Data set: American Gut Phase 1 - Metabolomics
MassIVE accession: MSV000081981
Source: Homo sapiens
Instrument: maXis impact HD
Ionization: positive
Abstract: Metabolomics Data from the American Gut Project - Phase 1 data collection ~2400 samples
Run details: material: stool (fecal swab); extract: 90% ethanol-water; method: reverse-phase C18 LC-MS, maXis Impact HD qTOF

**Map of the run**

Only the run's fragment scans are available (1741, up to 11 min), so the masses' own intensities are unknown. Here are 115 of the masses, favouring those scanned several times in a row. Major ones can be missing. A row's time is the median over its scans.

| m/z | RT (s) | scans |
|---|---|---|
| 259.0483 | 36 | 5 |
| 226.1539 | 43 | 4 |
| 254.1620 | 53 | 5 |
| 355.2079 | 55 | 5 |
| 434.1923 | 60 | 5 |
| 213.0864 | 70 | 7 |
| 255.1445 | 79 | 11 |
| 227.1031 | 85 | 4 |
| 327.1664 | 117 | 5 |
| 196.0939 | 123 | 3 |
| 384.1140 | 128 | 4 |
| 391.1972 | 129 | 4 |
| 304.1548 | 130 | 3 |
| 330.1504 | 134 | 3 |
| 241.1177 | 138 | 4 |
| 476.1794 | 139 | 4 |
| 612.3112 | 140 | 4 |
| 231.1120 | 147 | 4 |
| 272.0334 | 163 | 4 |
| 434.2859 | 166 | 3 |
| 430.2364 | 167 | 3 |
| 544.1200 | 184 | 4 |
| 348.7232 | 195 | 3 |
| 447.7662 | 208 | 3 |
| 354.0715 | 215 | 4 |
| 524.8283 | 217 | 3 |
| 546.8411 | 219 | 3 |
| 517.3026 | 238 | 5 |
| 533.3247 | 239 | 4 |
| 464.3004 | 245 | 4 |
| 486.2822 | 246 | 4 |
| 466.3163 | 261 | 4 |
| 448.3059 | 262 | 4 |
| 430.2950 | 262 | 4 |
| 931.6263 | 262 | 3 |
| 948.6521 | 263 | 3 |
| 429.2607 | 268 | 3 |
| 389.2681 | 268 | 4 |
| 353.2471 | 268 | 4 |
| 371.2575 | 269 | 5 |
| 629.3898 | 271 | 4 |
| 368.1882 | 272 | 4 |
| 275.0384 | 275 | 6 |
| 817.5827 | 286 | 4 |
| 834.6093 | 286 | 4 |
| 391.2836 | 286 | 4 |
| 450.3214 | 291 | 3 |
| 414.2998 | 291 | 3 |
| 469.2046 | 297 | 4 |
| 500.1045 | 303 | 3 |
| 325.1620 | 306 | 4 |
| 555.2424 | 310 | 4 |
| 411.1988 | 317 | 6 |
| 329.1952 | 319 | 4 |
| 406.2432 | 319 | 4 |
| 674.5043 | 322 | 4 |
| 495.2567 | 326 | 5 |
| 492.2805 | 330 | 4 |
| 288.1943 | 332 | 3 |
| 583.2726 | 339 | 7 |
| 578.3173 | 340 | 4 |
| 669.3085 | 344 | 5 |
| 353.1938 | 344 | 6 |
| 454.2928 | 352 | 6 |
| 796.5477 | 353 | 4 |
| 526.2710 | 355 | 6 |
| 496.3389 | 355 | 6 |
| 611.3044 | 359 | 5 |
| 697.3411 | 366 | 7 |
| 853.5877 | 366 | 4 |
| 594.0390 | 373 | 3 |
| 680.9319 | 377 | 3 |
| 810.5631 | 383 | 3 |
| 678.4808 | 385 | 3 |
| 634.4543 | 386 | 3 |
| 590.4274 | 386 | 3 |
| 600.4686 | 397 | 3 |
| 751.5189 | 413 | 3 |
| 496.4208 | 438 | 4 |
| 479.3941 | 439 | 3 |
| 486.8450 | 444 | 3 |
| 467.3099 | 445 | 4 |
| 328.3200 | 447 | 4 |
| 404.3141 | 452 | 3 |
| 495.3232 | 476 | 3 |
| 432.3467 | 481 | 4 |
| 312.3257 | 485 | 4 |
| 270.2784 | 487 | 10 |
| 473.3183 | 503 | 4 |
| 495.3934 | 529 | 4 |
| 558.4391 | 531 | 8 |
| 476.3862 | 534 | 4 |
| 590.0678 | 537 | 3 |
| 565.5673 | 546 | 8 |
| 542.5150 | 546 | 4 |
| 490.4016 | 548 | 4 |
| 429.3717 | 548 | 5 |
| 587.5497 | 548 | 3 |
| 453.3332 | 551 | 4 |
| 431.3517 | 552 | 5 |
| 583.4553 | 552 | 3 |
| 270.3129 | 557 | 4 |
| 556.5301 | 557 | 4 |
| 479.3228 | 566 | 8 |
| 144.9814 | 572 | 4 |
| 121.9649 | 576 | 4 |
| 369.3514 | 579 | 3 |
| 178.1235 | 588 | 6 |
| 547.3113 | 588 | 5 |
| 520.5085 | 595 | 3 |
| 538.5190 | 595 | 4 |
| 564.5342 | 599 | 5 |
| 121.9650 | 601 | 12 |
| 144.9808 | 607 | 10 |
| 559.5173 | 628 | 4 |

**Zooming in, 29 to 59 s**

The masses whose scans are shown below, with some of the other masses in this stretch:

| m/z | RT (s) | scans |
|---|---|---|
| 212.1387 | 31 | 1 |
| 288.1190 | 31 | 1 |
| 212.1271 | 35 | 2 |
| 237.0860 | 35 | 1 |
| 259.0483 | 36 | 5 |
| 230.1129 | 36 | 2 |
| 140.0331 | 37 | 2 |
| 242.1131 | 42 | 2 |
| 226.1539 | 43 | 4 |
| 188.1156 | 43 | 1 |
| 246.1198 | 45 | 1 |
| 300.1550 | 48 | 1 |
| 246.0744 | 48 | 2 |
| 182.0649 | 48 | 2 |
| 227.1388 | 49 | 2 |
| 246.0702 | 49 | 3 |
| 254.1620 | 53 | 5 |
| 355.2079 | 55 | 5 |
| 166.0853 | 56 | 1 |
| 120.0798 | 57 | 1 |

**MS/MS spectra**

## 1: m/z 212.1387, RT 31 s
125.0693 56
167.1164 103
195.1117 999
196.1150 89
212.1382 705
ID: Composition C10H18N3O2+; not identified further. Class: Carboxylic acids and derivatives.
Peak assignments: m/z 167.1164 C9H15N2O+ (loss of CH3NO); m/z 195.1117 C10H15N2O2+ (loss of NH3); m/z 212.1382 C10H18N3O2+ precursor
Candidates, with the chance of each: O=C1C2CCCN2C(=O)C2CCCN12 as [M+NH4]+: 0.17; NCCCC1NC(=O)C2CCCN2C1=O as [M+H]+: 0.04; not listed: 0.79

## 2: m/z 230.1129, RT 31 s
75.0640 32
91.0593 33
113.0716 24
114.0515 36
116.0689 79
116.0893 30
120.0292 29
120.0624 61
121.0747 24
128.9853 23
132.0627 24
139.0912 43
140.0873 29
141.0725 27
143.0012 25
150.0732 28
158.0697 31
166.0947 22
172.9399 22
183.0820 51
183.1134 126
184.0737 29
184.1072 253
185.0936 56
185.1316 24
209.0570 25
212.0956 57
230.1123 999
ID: Losses from the precursor: CH2O2 to 184.1072. Small ions: 158.0697 C9H8N3+, 121.0747 C7H9N2+.

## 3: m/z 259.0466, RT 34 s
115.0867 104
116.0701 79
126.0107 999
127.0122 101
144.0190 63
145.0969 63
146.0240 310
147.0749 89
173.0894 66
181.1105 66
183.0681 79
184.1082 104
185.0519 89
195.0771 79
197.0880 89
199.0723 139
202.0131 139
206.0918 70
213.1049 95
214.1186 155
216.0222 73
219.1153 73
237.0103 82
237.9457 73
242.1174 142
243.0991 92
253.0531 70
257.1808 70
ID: Small ions: 147.0749 C5H11N2O3+, 116.0701 C5H10NO2+, 115.0867 C5H11N2O+.

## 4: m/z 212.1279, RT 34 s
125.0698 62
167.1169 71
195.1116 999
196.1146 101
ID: Ion formula probably C11H18NO3+. This ion alone may not settle the call. Some main peaks are unassigned, so the spectrum may be mixed.

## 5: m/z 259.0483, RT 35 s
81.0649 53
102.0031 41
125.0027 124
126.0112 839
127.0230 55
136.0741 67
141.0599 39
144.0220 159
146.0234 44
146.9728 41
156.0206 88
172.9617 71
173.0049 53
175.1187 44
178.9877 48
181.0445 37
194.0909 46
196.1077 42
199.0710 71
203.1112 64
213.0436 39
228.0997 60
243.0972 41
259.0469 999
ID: C8H11N4O4S+; most likely C8H10N4O4S as [M+H]+. No structure assigned. This scan alone may not settle the call.
Peak assignments: m/z 125.0027 C4H3N3S+•; m/z 126.0112 C4H4N3S+; m/z 144.0220 C4H6N3OS+; m/z 199.0710 C8H11N2O4+ (loss of N2S); m/z 213.0436 C7H9N4O2S+ (loss of CH2O2); m/z 259.0469 C8H11N4O4S+ precursor
Candidates for C8H10N4O4S [M+H]+, with the chance of each: CON=C(C(=O)NCC(=O)O)c1csc(N)n1 (in silico): 0.14; not listed: 0.86

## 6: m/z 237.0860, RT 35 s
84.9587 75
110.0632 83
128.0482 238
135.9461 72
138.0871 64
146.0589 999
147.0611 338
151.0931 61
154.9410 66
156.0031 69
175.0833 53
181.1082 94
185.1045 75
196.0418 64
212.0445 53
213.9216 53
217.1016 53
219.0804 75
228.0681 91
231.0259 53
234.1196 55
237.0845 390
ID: Composition C11H13N2O4+; not identified further. This scan alone may not settle the call.
Peak assignments: m/z 128.0482 C9H6N+; m/z 146.0589 C9H8NO+ (loss of C2H5NO3); m/z 237.0845 C11H13N2O4+ precursor

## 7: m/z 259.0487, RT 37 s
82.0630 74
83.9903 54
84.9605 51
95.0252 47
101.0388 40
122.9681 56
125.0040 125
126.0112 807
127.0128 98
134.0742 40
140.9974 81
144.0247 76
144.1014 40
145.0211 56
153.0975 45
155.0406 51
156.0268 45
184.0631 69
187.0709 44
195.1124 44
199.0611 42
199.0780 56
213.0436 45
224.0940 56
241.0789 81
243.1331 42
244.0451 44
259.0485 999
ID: C8H11N4O4S+; most likely C8H10N4O4S as [M+H]+. No structure assigned. This scan alone may not settle the call.
Peak assignments: m/z 83.9903 C3H2NS+; m/z 126.0112 C4H4N3S+; m/z 187.0709 C7H11N2O4+ (loss of CN2S); m/z 213.0436 C7H9N4O2S+ (loss of CH2O2); m/z 259.0485 C8H11N4O4S+ precursor
Candidates for C8H10N4O4S [M+H]+, with the chance of each: CON=C(C(=O)NCC(=O)O)c1csc(N)n1 (in silico): 0.14; not listed: 0.86

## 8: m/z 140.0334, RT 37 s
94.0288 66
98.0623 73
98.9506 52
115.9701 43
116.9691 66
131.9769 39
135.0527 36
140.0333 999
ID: Ion formula probably C6H6NO3+. This scan alone may not settle the call.

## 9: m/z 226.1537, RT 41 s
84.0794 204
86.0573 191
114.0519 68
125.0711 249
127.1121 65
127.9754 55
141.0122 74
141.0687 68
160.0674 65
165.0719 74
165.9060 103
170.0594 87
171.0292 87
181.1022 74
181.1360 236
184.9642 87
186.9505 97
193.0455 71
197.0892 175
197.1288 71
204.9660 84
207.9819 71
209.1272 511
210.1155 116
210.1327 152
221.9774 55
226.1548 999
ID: Ion formula probably C11H20N3O2+. This scan alone may not settle the call.

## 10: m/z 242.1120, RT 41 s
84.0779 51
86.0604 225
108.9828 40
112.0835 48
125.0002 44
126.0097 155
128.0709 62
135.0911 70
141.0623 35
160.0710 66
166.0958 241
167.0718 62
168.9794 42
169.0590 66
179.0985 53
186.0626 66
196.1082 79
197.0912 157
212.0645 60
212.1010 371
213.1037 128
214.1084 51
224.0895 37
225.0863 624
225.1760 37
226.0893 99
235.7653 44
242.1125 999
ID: Losses from the precursor: CH2O to 212.1010, CH3NO to 197.0912. Ranked ion formulas (unconfirmed): C10H16N3O4+, score 0.80. The first would be C10H15N3O4 as [M+H]+. Under C10H16N3O4+: peaks explained: 225.0863 C10H13N2O4+, 212.1010 C9H14N3O3+, 212.0645 C8H10N3O4+, 197.0912 C9H13N2O3+, 196.1082 C9H14N3O2+, 169.0590 C7H9N2O3+, 166.0958 C8H12N3O+, 160.0710 C5H10N3O3+, 135.0911 C8H11N2+, 128.0709 C6H10NO2+, 86.0604 C4H8NO+.

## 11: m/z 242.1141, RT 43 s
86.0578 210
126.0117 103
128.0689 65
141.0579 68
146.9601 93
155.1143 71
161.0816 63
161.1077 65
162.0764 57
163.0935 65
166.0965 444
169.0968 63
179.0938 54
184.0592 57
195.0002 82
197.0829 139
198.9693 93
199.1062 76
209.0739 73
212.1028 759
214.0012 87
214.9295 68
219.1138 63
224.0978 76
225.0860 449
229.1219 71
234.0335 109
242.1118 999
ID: Losses from the precursor: NH3 to 225.0860, CH2O to 212.1028. Ranked ion formulas (unconfirmed): C10H16N3O4+, score 0.61. The first would be C10H15N3O4 as [M+H]+. Under C10H16N3O4+: assigned ions: 225.0860 C10H13N2O4+, 212.1028 C9H14N3O3+, 199.1062 C9H15N2O3+, 184.0592 C8H10NO4+, 169.0968 C8H13N2O2+, 166.0965 C8H12N3O+.

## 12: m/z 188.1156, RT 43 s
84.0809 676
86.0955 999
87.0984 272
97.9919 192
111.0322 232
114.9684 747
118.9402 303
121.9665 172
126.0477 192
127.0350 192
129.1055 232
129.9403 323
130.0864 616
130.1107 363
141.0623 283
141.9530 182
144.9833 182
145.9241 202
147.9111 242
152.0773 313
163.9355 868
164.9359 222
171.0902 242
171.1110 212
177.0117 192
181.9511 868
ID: Small ions: 171.0902 C11H11N2+, 130.0864 C6H12NO2+, 86.0955 C5H12N+, 84.0809 C5H10N+. Commonly read as 86.0955 (leucine or isoleucine immonium), 84.0809 (lysine or pipecolate immonium), though other structures fit.

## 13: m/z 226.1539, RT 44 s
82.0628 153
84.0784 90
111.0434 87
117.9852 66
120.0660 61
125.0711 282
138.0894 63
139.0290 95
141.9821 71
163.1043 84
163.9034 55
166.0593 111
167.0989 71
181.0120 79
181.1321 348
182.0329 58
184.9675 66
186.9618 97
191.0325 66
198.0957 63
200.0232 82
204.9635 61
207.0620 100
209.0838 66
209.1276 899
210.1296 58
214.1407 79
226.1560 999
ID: Losses from the precursor: NH3 to 209.1276, CH3NO to 181.1321. Ranked ion formulas (unconfirmed): C11H20N3O2+, score 0.73. The first would be C11H19N3O2 as [M+H]+. Under C11H20N3O2+: assigned ions: 209.1276 C11H17N2O2+, 181.1321 C10H17N2O+, 125.0711 C6H9N2O+, 111.0434 C6H7O2+.

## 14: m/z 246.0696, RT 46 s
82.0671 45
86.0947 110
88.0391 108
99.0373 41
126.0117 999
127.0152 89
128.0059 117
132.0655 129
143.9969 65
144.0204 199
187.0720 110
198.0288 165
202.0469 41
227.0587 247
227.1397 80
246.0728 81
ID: Small ions: 88.0391 C3H6NO2+.

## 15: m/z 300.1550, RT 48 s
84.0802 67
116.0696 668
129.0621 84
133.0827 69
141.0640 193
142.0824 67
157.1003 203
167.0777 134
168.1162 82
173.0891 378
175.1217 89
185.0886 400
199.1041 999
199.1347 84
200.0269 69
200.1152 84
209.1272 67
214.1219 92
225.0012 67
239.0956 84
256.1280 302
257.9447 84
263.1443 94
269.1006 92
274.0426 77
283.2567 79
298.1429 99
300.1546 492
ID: Small ions: 157.1003 C12H13+, 116.0696 C5H10NO2+, 84.0802 C5H10N+.

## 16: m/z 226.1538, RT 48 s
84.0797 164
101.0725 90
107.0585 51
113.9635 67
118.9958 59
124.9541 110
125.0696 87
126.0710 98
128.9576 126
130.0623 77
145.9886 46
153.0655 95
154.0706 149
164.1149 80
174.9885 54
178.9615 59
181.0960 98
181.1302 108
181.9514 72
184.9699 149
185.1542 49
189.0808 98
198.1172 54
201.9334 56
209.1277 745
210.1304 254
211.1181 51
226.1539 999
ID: Composition C11H20N3O2+; not identified further. This scan alone may not settle the call.

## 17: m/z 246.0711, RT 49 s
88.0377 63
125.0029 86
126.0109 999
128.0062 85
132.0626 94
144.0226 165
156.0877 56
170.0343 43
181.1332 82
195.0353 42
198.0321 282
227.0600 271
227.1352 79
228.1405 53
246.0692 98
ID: Likely iron adduct ion: FeC10H22OS+.

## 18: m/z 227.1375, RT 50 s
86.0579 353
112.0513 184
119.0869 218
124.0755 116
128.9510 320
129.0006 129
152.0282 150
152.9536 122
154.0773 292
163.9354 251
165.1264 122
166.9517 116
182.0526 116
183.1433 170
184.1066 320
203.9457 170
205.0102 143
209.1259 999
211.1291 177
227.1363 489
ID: Losses from the precursor: H2O to 209.1259. Small ions: 124.0755 C7H10NO+.

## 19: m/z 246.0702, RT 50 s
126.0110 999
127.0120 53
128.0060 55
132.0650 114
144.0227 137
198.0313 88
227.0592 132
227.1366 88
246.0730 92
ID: Small ions: 132.0650 C5H10NO3+. Ranked ion formulas (unconfirmed): C12H12N3OS+, score 0.14.

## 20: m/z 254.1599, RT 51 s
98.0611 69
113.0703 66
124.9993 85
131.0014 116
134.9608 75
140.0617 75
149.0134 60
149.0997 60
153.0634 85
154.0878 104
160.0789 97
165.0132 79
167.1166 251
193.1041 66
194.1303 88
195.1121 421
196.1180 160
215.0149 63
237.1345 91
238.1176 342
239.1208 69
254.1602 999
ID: Composition C11H20N5O2+; not identified further. This scan alone may not settle the call.

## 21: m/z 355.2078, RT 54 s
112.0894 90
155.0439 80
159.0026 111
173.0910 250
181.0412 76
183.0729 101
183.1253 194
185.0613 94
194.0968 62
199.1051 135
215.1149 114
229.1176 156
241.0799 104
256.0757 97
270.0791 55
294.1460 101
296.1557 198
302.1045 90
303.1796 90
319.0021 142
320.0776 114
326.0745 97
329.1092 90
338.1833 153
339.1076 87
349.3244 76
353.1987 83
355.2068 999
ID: Small ions: 155.0439 C6H7N2O3+. Ranked ion formulas (unconfirmed): C15H35N2O3S2+, score 0.20; C14H31N2O8+, score 0.18.

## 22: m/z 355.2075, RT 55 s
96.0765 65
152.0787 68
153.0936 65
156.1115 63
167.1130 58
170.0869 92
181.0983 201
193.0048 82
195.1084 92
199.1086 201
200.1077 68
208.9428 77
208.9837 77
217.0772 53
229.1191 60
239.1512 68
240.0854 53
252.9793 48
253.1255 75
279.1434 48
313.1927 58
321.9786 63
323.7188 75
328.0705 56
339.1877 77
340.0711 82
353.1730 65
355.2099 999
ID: Small ions: 156.1115 C7H14N3O+.

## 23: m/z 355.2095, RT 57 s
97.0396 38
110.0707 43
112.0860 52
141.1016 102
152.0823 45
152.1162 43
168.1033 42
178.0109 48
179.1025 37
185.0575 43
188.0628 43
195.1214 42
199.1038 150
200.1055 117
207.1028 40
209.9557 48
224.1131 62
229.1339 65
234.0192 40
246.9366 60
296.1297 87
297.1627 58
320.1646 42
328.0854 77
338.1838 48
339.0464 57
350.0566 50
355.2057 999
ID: Small ions: 141.1016 C7H13N2O+, 112.0860 C5H10N3+, 110.0707 C5H8N3+, 97.0396 C4H5N2O+. Commonly read as 110.0707 (histidine immonium), though other structures fit.

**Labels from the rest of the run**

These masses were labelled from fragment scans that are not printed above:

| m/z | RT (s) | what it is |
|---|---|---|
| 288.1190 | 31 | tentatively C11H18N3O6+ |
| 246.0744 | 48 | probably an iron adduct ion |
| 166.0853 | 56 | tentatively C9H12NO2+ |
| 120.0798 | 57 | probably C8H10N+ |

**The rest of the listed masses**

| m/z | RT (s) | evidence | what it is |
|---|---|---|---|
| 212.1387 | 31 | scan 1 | C10H18N3O2+ |
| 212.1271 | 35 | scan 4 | tentatively C11H18NO3+ (the spectrum may be mixed) |
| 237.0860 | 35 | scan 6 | probably C11H13N2O4+ |
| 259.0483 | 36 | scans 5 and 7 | probably C8H10N4O4S [M+H]+ |
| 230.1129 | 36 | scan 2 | unknown |
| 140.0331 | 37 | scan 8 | tentatively C6H6NO3+ |
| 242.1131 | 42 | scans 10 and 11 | unknown |
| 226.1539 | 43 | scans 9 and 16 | tentatively C11H20N3O2+ |
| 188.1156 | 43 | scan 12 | unknown |
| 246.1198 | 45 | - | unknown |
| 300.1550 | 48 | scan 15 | unknown |
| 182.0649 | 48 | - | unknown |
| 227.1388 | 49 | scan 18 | unknown |
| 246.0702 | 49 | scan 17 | probably an iron adduct ion |
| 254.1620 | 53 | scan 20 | probably C11H20N5O2+ |
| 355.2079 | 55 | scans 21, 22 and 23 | unknown |